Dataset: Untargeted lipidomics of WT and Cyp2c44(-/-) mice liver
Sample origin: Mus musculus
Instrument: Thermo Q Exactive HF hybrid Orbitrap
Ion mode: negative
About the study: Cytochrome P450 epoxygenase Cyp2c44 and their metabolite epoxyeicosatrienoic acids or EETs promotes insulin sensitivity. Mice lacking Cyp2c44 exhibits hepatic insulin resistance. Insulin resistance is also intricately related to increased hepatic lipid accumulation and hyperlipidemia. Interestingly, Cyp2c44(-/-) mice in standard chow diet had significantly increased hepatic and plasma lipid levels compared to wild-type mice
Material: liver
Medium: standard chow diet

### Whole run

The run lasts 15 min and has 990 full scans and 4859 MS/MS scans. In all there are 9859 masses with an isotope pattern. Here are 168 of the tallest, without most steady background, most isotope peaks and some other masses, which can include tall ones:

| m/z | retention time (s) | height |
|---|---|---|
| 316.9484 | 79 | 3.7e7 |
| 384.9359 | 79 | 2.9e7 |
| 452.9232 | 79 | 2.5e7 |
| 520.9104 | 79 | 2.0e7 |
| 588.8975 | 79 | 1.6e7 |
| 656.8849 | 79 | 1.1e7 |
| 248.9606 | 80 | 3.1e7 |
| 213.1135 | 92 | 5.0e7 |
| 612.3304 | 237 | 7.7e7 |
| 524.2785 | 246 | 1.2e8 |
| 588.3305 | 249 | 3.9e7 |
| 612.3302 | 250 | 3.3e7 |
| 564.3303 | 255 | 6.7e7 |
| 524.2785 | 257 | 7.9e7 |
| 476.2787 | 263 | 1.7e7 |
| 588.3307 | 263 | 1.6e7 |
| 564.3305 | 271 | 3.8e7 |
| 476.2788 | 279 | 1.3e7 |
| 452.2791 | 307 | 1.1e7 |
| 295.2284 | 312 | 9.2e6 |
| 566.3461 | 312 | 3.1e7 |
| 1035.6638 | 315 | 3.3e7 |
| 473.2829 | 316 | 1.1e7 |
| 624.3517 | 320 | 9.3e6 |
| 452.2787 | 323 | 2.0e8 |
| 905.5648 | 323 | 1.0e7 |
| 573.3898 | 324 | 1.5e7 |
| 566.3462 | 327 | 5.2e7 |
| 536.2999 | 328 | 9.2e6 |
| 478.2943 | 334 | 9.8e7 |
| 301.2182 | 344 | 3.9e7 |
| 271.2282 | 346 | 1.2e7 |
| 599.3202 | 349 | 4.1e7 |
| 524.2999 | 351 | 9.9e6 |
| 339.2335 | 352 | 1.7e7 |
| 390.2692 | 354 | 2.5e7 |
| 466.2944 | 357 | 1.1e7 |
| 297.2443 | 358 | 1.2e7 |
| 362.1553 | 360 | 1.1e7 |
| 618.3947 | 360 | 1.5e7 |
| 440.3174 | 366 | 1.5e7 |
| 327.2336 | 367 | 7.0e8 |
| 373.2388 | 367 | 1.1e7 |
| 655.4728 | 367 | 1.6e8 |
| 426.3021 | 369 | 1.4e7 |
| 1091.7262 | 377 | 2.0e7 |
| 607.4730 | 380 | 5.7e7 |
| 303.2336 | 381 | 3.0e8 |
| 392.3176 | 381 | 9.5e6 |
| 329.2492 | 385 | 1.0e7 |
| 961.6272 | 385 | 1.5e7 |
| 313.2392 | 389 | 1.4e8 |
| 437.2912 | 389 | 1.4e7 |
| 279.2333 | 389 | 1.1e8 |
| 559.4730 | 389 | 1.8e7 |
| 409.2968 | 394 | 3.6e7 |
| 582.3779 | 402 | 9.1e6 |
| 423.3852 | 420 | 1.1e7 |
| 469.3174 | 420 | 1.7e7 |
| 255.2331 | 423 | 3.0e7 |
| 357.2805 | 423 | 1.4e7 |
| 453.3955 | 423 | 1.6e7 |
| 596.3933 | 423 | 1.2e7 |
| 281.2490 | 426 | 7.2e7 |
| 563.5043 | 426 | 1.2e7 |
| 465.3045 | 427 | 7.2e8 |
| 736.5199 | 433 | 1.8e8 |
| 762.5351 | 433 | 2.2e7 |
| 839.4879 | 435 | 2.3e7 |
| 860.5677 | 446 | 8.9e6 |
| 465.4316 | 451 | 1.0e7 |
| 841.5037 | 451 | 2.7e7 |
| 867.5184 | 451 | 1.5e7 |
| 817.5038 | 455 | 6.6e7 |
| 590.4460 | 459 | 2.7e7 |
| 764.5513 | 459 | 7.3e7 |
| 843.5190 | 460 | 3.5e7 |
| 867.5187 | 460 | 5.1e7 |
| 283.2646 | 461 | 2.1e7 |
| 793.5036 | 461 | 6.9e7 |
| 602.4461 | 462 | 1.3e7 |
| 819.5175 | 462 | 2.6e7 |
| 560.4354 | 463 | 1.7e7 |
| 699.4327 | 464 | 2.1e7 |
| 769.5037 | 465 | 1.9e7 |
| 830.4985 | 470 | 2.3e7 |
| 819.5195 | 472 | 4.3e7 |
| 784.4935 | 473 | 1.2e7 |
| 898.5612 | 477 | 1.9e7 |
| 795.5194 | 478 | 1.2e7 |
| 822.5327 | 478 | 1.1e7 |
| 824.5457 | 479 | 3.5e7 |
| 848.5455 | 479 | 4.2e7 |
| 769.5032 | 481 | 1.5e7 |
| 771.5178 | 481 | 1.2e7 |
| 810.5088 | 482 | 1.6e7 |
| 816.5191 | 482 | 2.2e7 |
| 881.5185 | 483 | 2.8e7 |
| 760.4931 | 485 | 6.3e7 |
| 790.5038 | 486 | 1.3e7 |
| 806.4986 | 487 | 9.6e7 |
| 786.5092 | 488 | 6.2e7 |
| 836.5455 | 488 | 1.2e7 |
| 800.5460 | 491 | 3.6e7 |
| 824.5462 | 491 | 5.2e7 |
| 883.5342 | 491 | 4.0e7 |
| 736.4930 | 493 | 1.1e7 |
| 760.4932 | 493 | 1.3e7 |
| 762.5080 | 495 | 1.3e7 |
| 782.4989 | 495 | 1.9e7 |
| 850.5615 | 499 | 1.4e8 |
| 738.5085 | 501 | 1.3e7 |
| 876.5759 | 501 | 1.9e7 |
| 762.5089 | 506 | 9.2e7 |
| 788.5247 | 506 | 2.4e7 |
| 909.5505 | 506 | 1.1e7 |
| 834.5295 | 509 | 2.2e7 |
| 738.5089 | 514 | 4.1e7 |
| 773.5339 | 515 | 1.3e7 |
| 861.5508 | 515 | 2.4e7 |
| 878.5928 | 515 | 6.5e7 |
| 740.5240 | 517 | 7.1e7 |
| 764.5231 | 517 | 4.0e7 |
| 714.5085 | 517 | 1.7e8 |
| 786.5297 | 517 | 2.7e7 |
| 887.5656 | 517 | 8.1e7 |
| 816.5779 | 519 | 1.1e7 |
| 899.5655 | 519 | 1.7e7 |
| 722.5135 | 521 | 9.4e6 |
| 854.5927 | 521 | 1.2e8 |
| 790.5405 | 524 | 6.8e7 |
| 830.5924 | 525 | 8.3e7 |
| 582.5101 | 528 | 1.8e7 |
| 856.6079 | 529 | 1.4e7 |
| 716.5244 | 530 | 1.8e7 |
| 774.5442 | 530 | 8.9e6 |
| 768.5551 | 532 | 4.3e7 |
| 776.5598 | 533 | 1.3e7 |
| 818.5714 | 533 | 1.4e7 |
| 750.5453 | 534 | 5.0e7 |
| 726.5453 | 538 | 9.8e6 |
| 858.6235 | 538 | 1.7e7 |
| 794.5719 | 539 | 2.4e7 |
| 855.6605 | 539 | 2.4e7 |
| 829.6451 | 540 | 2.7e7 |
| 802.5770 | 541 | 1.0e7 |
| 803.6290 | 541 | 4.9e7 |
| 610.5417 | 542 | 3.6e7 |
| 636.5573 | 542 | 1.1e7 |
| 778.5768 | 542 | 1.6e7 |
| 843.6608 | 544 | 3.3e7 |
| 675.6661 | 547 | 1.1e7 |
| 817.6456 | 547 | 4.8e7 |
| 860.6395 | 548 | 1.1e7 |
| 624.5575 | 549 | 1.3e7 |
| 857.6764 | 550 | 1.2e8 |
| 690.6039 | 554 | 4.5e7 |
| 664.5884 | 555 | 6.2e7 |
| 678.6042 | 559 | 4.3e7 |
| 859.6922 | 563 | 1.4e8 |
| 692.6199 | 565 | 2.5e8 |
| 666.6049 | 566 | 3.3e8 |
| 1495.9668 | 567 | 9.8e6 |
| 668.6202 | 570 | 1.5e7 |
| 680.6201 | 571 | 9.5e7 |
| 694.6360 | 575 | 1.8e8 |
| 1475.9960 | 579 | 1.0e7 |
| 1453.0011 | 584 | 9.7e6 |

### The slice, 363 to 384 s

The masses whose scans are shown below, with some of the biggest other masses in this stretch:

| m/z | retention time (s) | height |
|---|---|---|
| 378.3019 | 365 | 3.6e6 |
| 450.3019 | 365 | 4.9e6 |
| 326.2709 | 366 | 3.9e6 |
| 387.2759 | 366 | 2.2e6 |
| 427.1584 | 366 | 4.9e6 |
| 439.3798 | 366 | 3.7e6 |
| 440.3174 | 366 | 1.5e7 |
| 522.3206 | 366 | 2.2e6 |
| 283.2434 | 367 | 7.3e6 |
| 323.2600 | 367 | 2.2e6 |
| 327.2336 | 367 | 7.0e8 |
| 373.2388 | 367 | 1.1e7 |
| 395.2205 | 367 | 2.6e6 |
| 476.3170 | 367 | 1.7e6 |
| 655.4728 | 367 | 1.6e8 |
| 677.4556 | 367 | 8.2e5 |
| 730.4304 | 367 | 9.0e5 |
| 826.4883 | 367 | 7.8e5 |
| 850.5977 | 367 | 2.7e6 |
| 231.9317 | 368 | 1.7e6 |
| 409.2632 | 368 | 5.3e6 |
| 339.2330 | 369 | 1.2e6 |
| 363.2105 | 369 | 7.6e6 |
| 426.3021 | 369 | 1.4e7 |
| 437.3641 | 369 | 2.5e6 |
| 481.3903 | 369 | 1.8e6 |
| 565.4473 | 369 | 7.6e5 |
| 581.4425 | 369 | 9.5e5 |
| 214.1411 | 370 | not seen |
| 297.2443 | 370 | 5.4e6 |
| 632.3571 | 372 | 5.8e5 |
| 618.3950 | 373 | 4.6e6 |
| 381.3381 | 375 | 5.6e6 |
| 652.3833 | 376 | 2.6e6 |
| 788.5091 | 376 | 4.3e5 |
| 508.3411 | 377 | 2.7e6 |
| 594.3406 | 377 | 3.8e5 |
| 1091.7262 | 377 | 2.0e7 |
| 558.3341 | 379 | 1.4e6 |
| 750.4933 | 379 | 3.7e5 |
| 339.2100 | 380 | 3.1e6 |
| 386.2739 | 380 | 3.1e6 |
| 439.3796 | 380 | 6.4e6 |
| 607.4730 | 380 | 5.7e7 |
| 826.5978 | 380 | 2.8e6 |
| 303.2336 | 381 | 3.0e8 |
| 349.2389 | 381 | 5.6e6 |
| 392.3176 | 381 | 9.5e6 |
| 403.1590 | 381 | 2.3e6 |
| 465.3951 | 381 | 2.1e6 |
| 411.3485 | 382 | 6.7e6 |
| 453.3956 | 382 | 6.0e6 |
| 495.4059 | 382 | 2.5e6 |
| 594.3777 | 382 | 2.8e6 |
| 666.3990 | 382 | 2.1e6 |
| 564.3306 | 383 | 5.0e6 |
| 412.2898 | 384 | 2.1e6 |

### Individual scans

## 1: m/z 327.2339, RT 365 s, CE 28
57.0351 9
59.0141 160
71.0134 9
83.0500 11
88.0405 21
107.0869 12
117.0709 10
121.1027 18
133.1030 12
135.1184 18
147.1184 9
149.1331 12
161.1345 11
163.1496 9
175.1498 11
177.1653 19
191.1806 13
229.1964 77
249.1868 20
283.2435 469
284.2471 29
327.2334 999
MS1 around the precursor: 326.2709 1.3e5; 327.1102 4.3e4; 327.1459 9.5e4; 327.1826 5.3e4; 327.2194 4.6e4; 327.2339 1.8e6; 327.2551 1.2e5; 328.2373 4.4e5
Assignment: FA 22:6, C22H32O2, [M-H]- (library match). Compound class: fatty acid.
Annotated peaks:
- 57.0351 C3H5O-
- 59.0141 C2H3O2-
- 71.0134 C3H3O2-
- 83.0500 C5H7O-
- 107.0869 C8H11-
- 117.0709 C9H9-
- 121.1027 C9H13-
- 133.1030 C10H13- (loss of C12H18O2)
- 135.1184 C10H15- (loss of C12H16O2)
- 147.1184 C11H15- (loss of C11H16O2)
- 149.1331 C11H17- (loss of C11H14O2)
- 161.1345 C12H17- (loss of C10H14O2)
- 163.1496 C12H19- (loss of C10H12O2)
- 175.1498 C13H19- (loss of C9H12O2)
- 177.1653 C13H21- (loss of C9H10O2)
- 191.1806 C14H23- (loss of C8H8O2)
- 229.1964 C17H25- (loss of C5H6O2)
- 249.1868 C16H25O2- (loss of C6H6)
- 283.2435 C21H31- (loss of CO2)
- 327.2334 precursor

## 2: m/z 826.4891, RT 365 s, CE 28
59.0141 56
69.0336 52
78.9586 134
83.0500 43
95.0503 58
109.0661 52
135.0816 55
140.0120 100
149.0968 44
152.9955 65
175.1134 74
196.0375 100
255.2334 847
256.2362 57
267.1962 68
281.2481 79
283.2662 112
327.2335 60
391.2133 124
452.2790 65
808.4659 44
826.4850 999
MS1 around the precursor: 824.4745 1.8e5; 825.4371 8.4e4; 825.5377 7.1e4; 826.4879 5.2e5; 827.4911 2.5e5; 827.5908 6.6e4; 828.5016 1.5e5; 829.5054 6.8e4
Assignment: Tentatively the lipid PE 38:6;O4 (C43H74NO12P, [M-H]-). Confidence 0.52.
Annotated peaks:
- 59.0141 C2H3O2-
- 78.9586 O3P-
- 83.0500 C5H7O-
- 95.0503 C6H7O-
- 109.0661 C7H9O-
- 135.0816 C9H11O-
- 140.0120 C2H7NO4P-
- 149.0968 C10H13O-
- 152.9955 C3H6O5P-
- 175.1134 C12H15O-
- 196.0375 C5H11NO5P-
- 255.2334 C16H31O2-
- 267.1962 C16H27O3-
- 281.2481 C18H33O2-
- 327.2335 C22H31O2-
- 391.2133 C22H31O6-
- 452.2790 C21H43NO7P-
- 826.4850 precursor

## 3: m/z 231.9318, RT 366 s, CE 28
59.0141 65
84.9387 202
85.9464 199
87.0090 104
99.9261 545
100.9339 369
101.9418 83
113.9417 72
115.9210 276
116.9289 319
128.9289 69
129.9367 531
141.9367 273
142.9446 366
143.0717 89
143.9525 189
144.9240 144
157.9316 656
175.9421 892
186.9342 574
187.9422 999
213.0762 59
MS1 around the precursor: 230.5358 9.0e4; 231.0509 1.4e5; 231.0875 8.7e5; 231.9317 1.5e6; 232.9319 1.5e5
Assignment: Likely inorganic or metal-containing ion. Confidence 0.80.

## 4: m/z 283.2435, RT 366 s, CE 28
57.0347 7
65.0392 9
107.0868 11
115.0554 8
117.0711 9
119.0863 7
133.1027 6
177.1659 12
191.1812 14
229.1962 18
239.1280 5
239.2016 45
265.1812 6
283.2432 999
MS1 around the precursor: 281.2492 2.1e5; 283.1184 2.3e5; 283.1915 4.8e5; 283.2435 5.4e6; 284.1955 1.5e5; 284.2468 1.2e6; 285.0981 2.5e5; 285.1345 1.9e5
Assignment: Elutes with scan 1, which has this ion among its fragments, so it may be a piece formed before the scan. Without that clue: Best ion formula, uncertain: C21H31-. Confidence 0.51.
Annotated peaks:
- 65.0392 C5H5-
- 107.0868 C8H11- (loss of C13H20)
- 115.0554 C9H7- (loss of C12H24)
- 117.0711 C9H9- (loss of C12H22)
- 119.0863 C9H11- (loss of C12H20)
- 133.1027 C10H13- (loss of C11H18)
- 177.1659 C13H21- (loss of C8H10)
- 191.1812 C14H23- (loss of C7H8)
- 229.1962 C17H25- (loss of C4H6)
- 283.2432 precursor
Ranked candidates for C21H32 [M-H]-:
- 44% henicosa-3,6,9,12,15,18-hexaene, CCC=CCC=CCC=CCC=CCC=CCC=CCC
- 56% not listed

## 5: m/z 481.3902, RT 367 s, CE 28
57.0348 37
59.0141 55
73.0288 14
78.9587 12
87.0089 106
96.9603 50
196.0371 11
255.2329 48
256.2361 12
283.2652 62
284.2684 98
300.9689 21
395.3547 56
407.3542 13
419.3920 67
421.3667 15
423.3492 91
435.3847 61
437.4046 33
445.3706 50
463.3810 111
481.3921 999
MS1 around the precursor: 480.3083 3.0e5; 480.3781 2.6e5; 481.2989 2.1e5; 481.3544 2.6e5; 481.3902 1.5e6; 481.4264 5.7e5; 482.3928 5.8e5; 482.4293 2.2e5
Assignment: Best ion formula, uncertain: C29H53O5-. Confidence 0.79.
Annotated peaks:
- 57.0348 C3H5O-
- 59.0141 C2H3O2-
- 73.0288 C3H5O2-
- 87.0089 C3H3O3-
- 255.2329 C16H31O2-
- 283.2652 C18H35O2- (loss of C11H18O3)
- 395.3547 C25H47O3- (loss of C4H6O2)
- 407.3542 C26H47O3- (loss of C3H6O2)
- 423.3492 C26H47O4- (loss of C3H6O)
- 435.3847 C28H51O3- (loss of CH2O2)
- 445.3706 C29H49O3- (loss of 2 H2O)
- 463.3810 C29H51O4- (loss of H2O)
- 481.3921 precursor

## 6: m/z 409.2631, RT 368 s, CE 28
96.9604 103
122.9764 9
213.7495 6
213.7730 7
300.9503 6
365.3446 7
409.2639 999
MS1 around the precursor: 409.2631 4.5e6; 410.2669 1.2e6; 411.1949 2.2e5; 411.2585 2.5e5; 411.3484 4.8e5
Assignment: Candidate ion formulas, none certain: C20H41O6S- 0.72. Top candidate: [M-H]- of C20H42O6S. If C20H41O6S-: peaks explained: 122.9764 C2H3O4S-, 96.9604 HO4S-.

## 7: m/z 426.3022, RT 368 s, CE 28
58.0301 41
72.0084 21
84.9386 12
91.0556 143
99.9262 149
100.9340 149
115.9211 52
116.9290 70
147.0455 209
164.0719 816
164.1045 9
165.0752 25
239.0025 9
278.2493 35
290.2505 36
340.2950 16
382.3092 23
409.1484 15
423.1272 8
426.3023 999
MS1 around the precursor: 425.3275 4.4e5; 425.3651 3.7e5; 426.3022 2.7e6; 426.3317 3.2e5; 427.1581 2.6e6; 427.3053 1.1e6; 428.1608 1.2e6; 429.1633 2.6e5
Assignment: Candidate ion formulas, none certain: C27H40NO3- 0.82. Top candidate: [M-H]- of C27H41NO3. If C27H40NO3-: fragment formulas: 290.2505 C19H32NO-, 278.2493 C18H32NO-, 164.0719 C9H10NO2-, 147.0455 C9H7O2-, 91.0556 C7H7-, 58.0301 C2H4NO-.

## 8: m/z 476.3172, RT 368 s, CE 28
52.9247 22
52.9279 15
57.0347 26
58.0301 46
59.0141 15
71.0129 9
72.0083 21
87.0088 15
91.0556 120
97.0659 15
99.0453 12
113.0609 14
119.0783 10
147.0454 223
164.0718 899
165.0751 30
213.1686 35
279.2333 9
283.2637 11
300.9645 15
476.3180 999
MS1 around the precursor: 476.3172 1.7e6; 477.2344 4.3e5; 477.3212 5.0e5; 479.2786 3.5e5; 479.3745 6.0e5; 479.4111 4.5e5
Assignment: Ion C31H42NO3-, likely [M-H]- of C31H43NO3; structure open. Confidence 0.89. Class: Carboxylic acids and derivatives.
Annotated peaks:
- 58.0301 C2H4NO-
- 91.0556 C7H7-
- 147.0454 C9H7O2-
- 164.0718 C9H10NO2-
- 476.3180 precursor

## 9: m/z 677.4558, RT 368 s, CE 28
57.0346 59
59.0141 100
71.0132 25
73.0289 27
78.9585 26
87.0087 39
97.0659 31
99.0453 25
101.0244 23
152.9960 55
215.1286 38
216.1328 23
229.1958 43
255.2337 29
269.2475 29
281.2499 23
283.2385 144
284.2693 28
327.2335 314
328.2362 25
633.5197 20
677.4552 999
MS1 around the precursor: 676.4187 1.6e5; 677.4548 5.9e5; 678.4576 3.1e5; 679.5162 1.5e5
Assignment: Appears at about the same time as scan 1, and together they fit one molecule, C22H32O2, as [M-H]- there and [2M+Na-2H]- here. So this ion is probably C44H62NaO4-.
Annotated peaks:
- 57.0346 C3H5O-
- 59.0141 C2H3O2-
- 71.0132 C3H3O2-
- 73.0289 C3H5O2-
- 87.0087 C3H3O3-
- 97.0659 C6H9O-
- 99.0453 C5H7O2-
- 101.0244 C4H5O3-
- 215.1286 C11H19O4-
- 229.1958 C17H25-
- 255.2337 C16H31O2-
- 281.2499 C18H33O2-
- 327.2335 C22H31O2-
- 677.4552 precursor

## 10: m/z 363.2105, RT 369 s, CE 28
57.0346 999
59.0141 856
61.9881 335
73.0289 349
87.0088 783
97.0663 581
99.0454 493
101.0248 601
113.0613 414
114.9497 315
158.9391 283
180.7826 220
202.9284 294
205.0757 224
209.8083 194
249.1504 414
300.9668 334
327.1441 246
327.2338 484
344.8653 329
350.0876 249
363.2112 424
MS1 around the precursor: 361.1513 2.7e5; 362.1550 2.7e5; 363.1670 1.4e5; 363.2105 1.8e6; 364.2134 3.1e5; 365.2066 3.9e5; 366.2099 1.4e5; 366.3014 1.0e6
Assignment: Composition C22H32ClO2-; not identified further. Another ion of the same compound would help confirm this.

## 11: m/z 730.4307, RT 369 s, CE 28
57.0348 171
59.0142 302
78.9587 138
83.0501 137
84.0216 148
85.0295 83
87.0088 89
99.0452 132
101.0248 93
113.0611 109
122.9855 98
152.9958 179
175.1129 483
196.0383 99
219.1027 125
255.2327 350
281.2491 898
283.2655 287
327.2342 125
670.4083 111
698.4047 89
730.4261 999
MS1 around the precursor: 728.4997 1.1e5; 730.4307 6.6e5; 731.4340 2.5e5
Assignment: Mass differences fit C2H4O2 to 670.4083. Candidate ion formulas, none certain: C37H65NO11P- 0.90. Top candidate: [M-H]- of C37H66NO11P. If C37H65NO11P-: fragments: 698.4047 C36H61NO10P-, 670.4083 C35H61NO9P-, 327.2342 C22H31O2-, 283.2655 C18H35O2-, 281.2491 C18H33O2-, 255.2327 C16H31O2-, 219.1027 C13H15O3-, 196.0383 C5H11NO5P-, 175.1129 C12H15O-, 152.9958 C3H6O5P-, 122.9855 C2H4O4P-, 113.0611 C6H9O2-, 101.0248 C4H5O3-, 99.0452 C5H7O2-, 87.0088 C3H3O3-, 85.0295 C4H5O2-, 83.0501 C5H7O-, 78.9587 O3P-, 59.0142 C2H3O2-, 57.0348 C3H5O-.

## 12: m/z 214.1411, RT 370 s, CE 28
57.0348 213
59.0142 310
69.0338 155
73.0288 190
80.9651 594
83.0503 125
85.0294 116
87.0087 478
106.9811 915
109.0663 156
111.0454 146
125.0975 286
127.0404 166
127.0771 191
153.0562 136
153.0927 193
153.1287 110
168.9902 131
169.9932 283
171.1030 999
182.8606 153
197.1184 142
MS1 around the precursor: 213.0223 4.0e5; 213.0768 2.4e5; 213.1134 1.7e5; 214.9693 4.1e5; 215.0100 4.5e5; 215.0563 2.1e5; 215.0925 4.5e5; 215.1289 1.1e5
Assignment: Small ions: 153.1287 C10H17O-.

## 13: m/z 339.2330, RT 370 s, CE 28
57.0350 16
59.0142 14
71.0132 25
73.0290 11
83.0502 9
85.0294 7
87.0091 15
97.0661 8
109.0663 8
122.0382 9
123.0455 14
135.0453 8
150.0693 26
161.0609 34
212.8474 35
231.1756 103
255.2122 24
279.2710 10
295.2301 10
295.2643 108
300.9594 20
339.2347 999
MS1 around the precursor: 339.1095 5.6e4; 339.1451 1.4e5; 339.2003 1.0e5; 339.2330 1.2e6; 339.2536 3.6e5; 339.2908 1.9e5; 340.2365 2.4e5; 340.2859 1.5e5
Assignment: Best ion formula, uncertain: C23H31O2-. Another ion of the same compound would help confirm this. Confidence 0.77.
Annotated peaks:
- 57.0350 C3H5O-
- 59.0142 C2H3O2-
- 71.0132 C3H3O2-
- 73.0290 C3H5O2-
- 83.0502 C5H7O-
- 85.0294 C4H5O2-
- 97.0661 C6H9O-
- 109.0663 C7H9O-
- 123.0455 C7H7O2-
- 135.0453 C8H7O2-
- 150.0693 C9H10O2-•
- 161.0609 C10H9O2- (loss of C13H22)
- 231.1756 C16H23O- (loss of C7H8O)
- 255.2122 C19H27- (loss of C4H4O2)
- 339.2347 precursor

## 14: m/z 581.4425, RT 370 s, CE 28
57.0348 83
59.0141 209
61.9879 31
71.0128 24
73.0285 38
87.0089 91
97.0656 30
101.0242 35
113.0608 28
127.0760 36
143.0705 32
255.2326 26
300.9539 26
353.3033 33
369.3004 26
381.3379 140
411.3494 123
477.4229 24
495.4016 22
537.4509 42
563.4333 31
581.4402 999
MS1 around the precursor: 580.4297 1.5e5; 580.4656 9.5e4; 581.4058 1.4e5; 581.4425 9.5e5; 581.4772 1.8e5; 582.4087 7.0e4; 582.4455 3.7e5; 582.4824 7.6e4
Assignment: Best ion formula, uncertain: C34H61O7-. This scan alone may not settle the call. Confidence 0.77.
Annotated peaks:
- 57.0348 C3H5O-
- 59.0141 C2H3O2-
- 87.0089 C3H3O3-
- 97.0656 C6H9O-
- 101.0242 C4H5O3-
- 113.0608 C6H9O2-
- 127.0760 C7H11O2-
- 255.2326 C16H31O2-
- 369.3004 C22H41O4-
- 381.3379 C24H45O3-
- 411.3494 C25H47O4- (loss of C9H14O3)
- 563.4333 C34H59O6- (loss of H2O)
- 581.4402 precursor

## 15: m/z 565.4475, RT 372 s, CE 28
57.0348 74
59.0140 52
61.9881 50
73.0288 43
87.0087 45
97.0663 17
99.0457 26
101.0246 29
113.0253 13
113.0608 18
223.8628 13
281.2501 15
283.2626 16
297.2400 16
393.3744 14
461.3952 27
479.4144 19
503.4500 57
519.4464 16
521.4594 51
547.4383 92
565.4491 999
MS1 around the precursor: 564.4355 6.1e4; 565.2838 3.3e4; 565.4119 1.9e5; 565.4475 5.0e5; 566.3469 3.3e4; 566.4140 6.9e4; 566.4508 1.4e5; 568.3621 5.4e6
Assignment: Best ion formula, uncertain: C34H61O6-. Confidence 0.81.
Annotated peaks:
- 57.0348 C3H5O-
- 59.0140 C2H3O2-
- 73.0288 C3H5O2-
- 87.0087 C3H3O3-
- 97.0663 C6H9O-
- 99.0457 C5H7O2-
- 101.0246 C4H5O3-
- 113.0253 C5H5O3-
- 113.0608 C6H9O2-
- 281.2501 C18H33O2-
- 393.3744 C26H49O2- (loss of C8H12O4)
- 521.4594 C33H61O4- (loss of CO2)
- 547.4383 C34H59O5- (loss of H2O)
- 565.4491 precursor

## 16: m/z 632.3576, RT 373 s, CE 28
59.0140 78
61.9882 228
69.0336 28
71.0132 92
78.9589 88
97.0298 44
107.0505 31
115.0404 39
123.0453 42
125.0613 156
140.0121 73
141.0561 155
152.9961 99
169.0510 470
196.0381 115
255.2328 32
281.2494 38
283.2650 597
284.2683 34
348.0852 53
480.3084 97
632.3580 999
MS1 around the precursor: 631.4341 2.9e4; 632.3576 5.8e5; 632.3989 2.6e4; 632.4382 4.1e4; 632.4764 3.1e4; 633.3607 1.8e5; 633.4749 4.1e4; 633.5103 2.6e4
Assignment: Best ion formula, uncertain: C31H55NO10P-. Another ion of the same compound would help confirm this. Confidence 0.83.
Annotated peaks:
- 59.0140 C2H3O2-
- 71.0132 C3H3O2-
- 78.9589 O3P-
- 97.0298 C5H5O2-
- 107.0505 C7H7O-
- 115.0404 C5H7O3-
- 123.0453 C7H7O2-
- 125.0613 C7H9O2-
- 140.0121 C2H7NO4P-
- 141.0561 C7H9O3-
- 152.9961 C3H6O5P-
- 169.0510 C8H9O4-
- 196.0381 C5H11NO5P-
- 255.2328 C16H31O2-
- 281.2494 C18H33O2-
- 283.2650 C18H35O2-
- 348.0852 C13H19NO8P-
- 480.3084 C23H47NO7P- (loss of C8H8O3)
- 632.3580 precursor

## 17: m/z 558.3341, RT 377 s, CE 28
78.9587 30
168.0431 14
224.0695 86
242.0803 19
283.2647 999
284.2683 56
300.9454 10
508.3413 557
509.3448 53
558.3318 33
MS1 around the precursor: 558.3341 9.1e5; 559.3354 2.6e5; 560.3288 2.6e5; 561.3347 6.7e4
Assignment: Probably LPC 18:0, C26H54NO7P, as [M+Cl]-. Confidence 0.86.
Annotated peaks:
- 283.2647 C18H35O2-
- 558.3318 precursor

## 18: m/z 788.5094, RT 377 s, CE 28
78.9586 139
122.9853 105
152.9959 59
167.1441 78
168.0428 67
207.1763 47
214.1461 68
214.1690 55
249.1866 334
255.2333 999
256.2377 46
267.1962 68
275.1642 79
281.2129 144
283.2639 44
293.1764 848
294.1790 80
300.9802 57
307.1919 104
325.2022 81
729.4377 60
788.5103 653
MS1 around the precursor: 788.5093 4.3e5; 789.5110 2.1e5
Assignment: Best ion formula, uncertain: C41H75NO11P-.
Annotated peaks:
- 78.9586 O3P-
- 122.9853 C2H4O4P-
- 152.9959 C3H6O5P-
- 167.1441 C11H19O-
- 168.0428 C4H11NO4P-
- 207.1763 C14H23O-
- 214.1461 C11H20NO3-
- 249.1866 C16H25O2-
- 255.2333 C16H31O2-
- 267.1962 C16H27O3-
- 281.2129 C17H29O3-
- 283.2639 C18H35O2-
- 293.1764 C17H25O4-
- 307.1919 C18H27O4-
- 325.2022 C18H29O5-
- 729.4377 C38H66O11P- (loss of C3H9N)
- 788.5103 precursor

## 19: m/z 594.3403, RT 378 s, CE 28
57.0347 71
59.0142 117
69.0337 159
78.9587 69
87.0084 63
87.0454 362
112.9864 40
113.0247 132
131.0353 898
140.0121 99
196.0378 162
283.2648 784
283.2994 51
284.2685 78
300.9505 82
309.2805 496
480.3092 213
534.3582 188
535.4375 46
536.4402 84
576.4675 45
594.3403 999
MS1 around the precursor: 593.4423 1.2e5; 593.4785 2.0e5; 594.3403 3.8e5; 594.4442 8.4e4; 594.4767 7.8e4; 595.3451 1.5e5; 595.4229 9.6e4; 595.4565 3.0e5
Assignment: Small ions: 131.0353 C5H7O4-, 113.0247 C5H5O3-, 87.0454 C4H7O2-, 87.0084 C3H3O3-, 59.0142 C2H3O2-, 57.0347 C3H5O-. Candidate ion formulas, none certain: C30H48N3O9- 0.43.

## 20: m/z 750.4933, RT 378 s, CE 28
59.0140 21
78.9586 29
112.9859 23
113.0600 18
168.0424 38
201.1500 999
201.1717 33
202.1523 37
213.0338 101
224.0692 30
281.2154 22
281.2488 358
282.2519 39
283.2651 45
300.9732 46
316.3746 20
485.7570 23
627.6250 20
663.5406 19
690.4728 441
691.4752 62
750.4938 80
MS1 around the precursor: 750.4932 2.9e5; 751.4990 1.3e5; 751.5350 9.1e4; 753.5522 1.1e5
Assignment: Ion C38H73NO11P-, likely [M+HCOO]- of C37H72NO9P; structure open. Confidence 0.92. Class: Glycerophospholipids.
Annotated peaks:
- 201.1500 C11H21O3-
- 281.2488 C18H33O2-
- 283.2651 C18H35O2-
- 690.4728 C36H69NO9P- (loss of C2H4O2)
- 750.4938 precursor

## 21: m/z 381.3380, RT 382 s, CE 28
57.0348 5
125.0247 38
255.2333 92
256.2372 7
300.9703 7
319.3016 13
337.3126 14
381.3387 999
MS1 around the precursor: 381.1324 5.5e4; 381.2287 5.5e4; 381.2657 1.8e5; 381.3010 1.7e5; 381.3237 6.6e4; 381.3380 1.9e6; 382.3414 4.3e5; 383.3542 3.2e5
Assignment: Composition C24H45O3-; not identified further. Confidence 1.00.
Annotated peaks:
- 57.0348 C3H5O-
- 255.2333 C16H31O2- (loss of C8H14O)
- 319.3016 C22H39O- (loss of C2H6O2)
- 337.3126 C22H41O2- (loss of C2H4O)
- 381.3387 precursor

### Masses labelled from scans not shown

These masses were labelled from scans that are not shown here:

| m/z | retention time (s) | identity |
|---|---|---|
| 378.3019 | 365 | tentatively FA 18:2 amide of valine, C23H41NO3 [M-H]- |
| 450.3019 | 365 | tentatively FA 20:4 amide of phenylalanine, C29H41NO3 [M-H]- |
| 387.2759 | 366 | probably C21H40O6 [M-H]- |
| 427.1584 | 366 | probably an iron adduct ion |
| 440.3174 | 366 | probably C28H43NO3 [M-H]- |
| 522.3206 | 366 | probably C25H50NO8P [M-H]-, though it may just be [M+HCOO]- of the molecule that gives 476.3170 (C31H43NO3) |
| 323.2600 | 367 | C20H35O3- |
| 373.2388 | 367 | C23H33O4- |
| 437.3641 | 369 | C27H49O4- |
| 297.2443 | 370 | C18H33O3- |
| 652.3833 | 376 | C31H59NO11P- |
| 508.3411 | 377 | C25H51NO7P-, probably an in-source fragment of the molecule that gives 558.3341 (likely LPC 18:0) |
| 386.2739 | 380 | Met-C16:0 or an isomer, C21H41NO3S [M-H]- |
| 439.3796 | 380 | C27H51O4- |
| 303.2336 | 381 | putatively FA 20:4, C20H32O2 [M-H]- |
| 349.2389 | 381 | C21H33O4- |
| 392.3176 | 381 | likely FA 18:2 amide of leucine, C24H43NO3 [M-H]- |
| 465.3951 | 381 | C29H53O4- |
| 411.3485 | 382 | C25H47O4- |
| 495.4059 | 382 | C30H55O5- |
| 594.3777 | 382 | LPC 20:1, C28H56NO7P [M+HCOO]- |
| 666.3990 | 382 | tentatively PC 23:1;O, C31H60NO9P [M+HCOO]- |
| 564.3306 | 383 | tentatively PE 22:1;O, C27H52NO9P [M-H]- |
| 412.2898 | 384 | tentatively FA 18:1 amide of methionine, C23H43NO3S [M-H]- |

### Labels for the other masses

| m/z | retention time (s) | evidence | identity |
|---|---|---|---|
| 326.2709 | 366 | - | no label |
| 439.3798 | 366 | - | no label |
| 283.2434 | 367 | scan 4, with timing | C21H31-, probably an in-source fragment of the molecule that gives 327.2336 (putatively FA 22:6) |
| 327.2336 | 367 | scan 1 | putatively FA 22:6, C22H32O2 [M-H]- |
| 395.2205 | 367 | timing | probably [M-H+HCOONa]- of the molecule that gives 327.2336 (putatively FA 22:6) |
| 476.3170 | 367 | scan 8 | probably C31H43NO3 [M-H]- |
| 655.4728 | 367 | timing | probably [2M-H]- of the molecule that gives 327.2336 (putatively FA 22:6) |
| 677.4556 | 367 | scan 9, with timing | probably [2M+Na-2H]- of the molecule that gives 327.2336 (putatively FA 22:6) |
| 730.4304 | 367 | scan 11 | no label |
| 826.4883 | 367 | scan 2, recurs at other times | tentatively PE 38:6;O4, C43H74NO12P [M-H]- (perhaps background, or a peak's tail) |
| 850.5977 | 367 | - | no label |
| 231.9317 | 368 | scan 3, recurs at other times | probably an inorganic or metal-containing ion (perhaps background, or a peak's tail) |
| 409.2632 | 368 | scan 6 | no label |
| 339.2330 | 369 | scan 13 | tentatively C23H31O2- |
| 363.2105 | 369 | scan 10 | probably C22H32ClO2- |
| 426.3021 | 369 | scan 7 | no label |
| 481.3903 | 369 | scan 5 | tentatively C29H53O5- |
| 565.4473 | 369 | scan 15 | tentatively C34H61O6- |
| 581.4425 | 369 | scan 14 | tentatively C34H61O7- |
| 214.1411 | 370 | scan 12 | no label |
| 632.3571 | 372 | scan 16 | tentatively C31H55NO10P- |
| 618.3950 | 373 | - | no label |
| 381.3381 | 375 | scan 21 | C24H45O3- |
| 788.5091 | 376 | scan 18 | tentatively C41H75NO11P- |
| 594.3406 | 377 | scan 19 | no label |
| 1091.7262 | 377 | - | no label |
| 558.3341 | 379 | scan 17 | likely LPC 18:0, C26H54NO7P [M+Cl]- |
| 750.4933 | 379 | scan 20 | probably C37H72NO9P [M+HCOO]- |
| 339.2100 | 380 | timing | probably [M+Cl]- of the molecule that gives 303.2336 (putatively FA 20:4) |
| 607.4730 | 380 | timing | probably [2M-H]- of the molecule that gives 303.2336 (putatively FA 20:4) |
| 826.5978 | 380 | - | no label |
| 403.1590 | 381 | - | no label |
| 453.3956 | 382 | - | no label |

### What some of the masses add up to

- At 367 s, 5 masses probably come from one molecule, putatively FA 22:6 (C22H32O2): 327.2336 [M-H]-, 395.2205 [M-H+HCOONa]-, 655.4728 [2M-H]-, 677.4556 [2M+Na-2H]- and 283.2434 fragment.
- At 379 s, 2 masses probably come from one molecule, likely LPC 18:0 (C26H54NO7P): 558.3341 [M+Cl]- and 508.3411 fragment.
- At 381 s, 3 masses probably come from one molecule, putatively FA 20:4 (C20H32O2): 303.2336 [M-H]-, 339.2100 [M+Cl]- and 607.4730 [2M-H]-.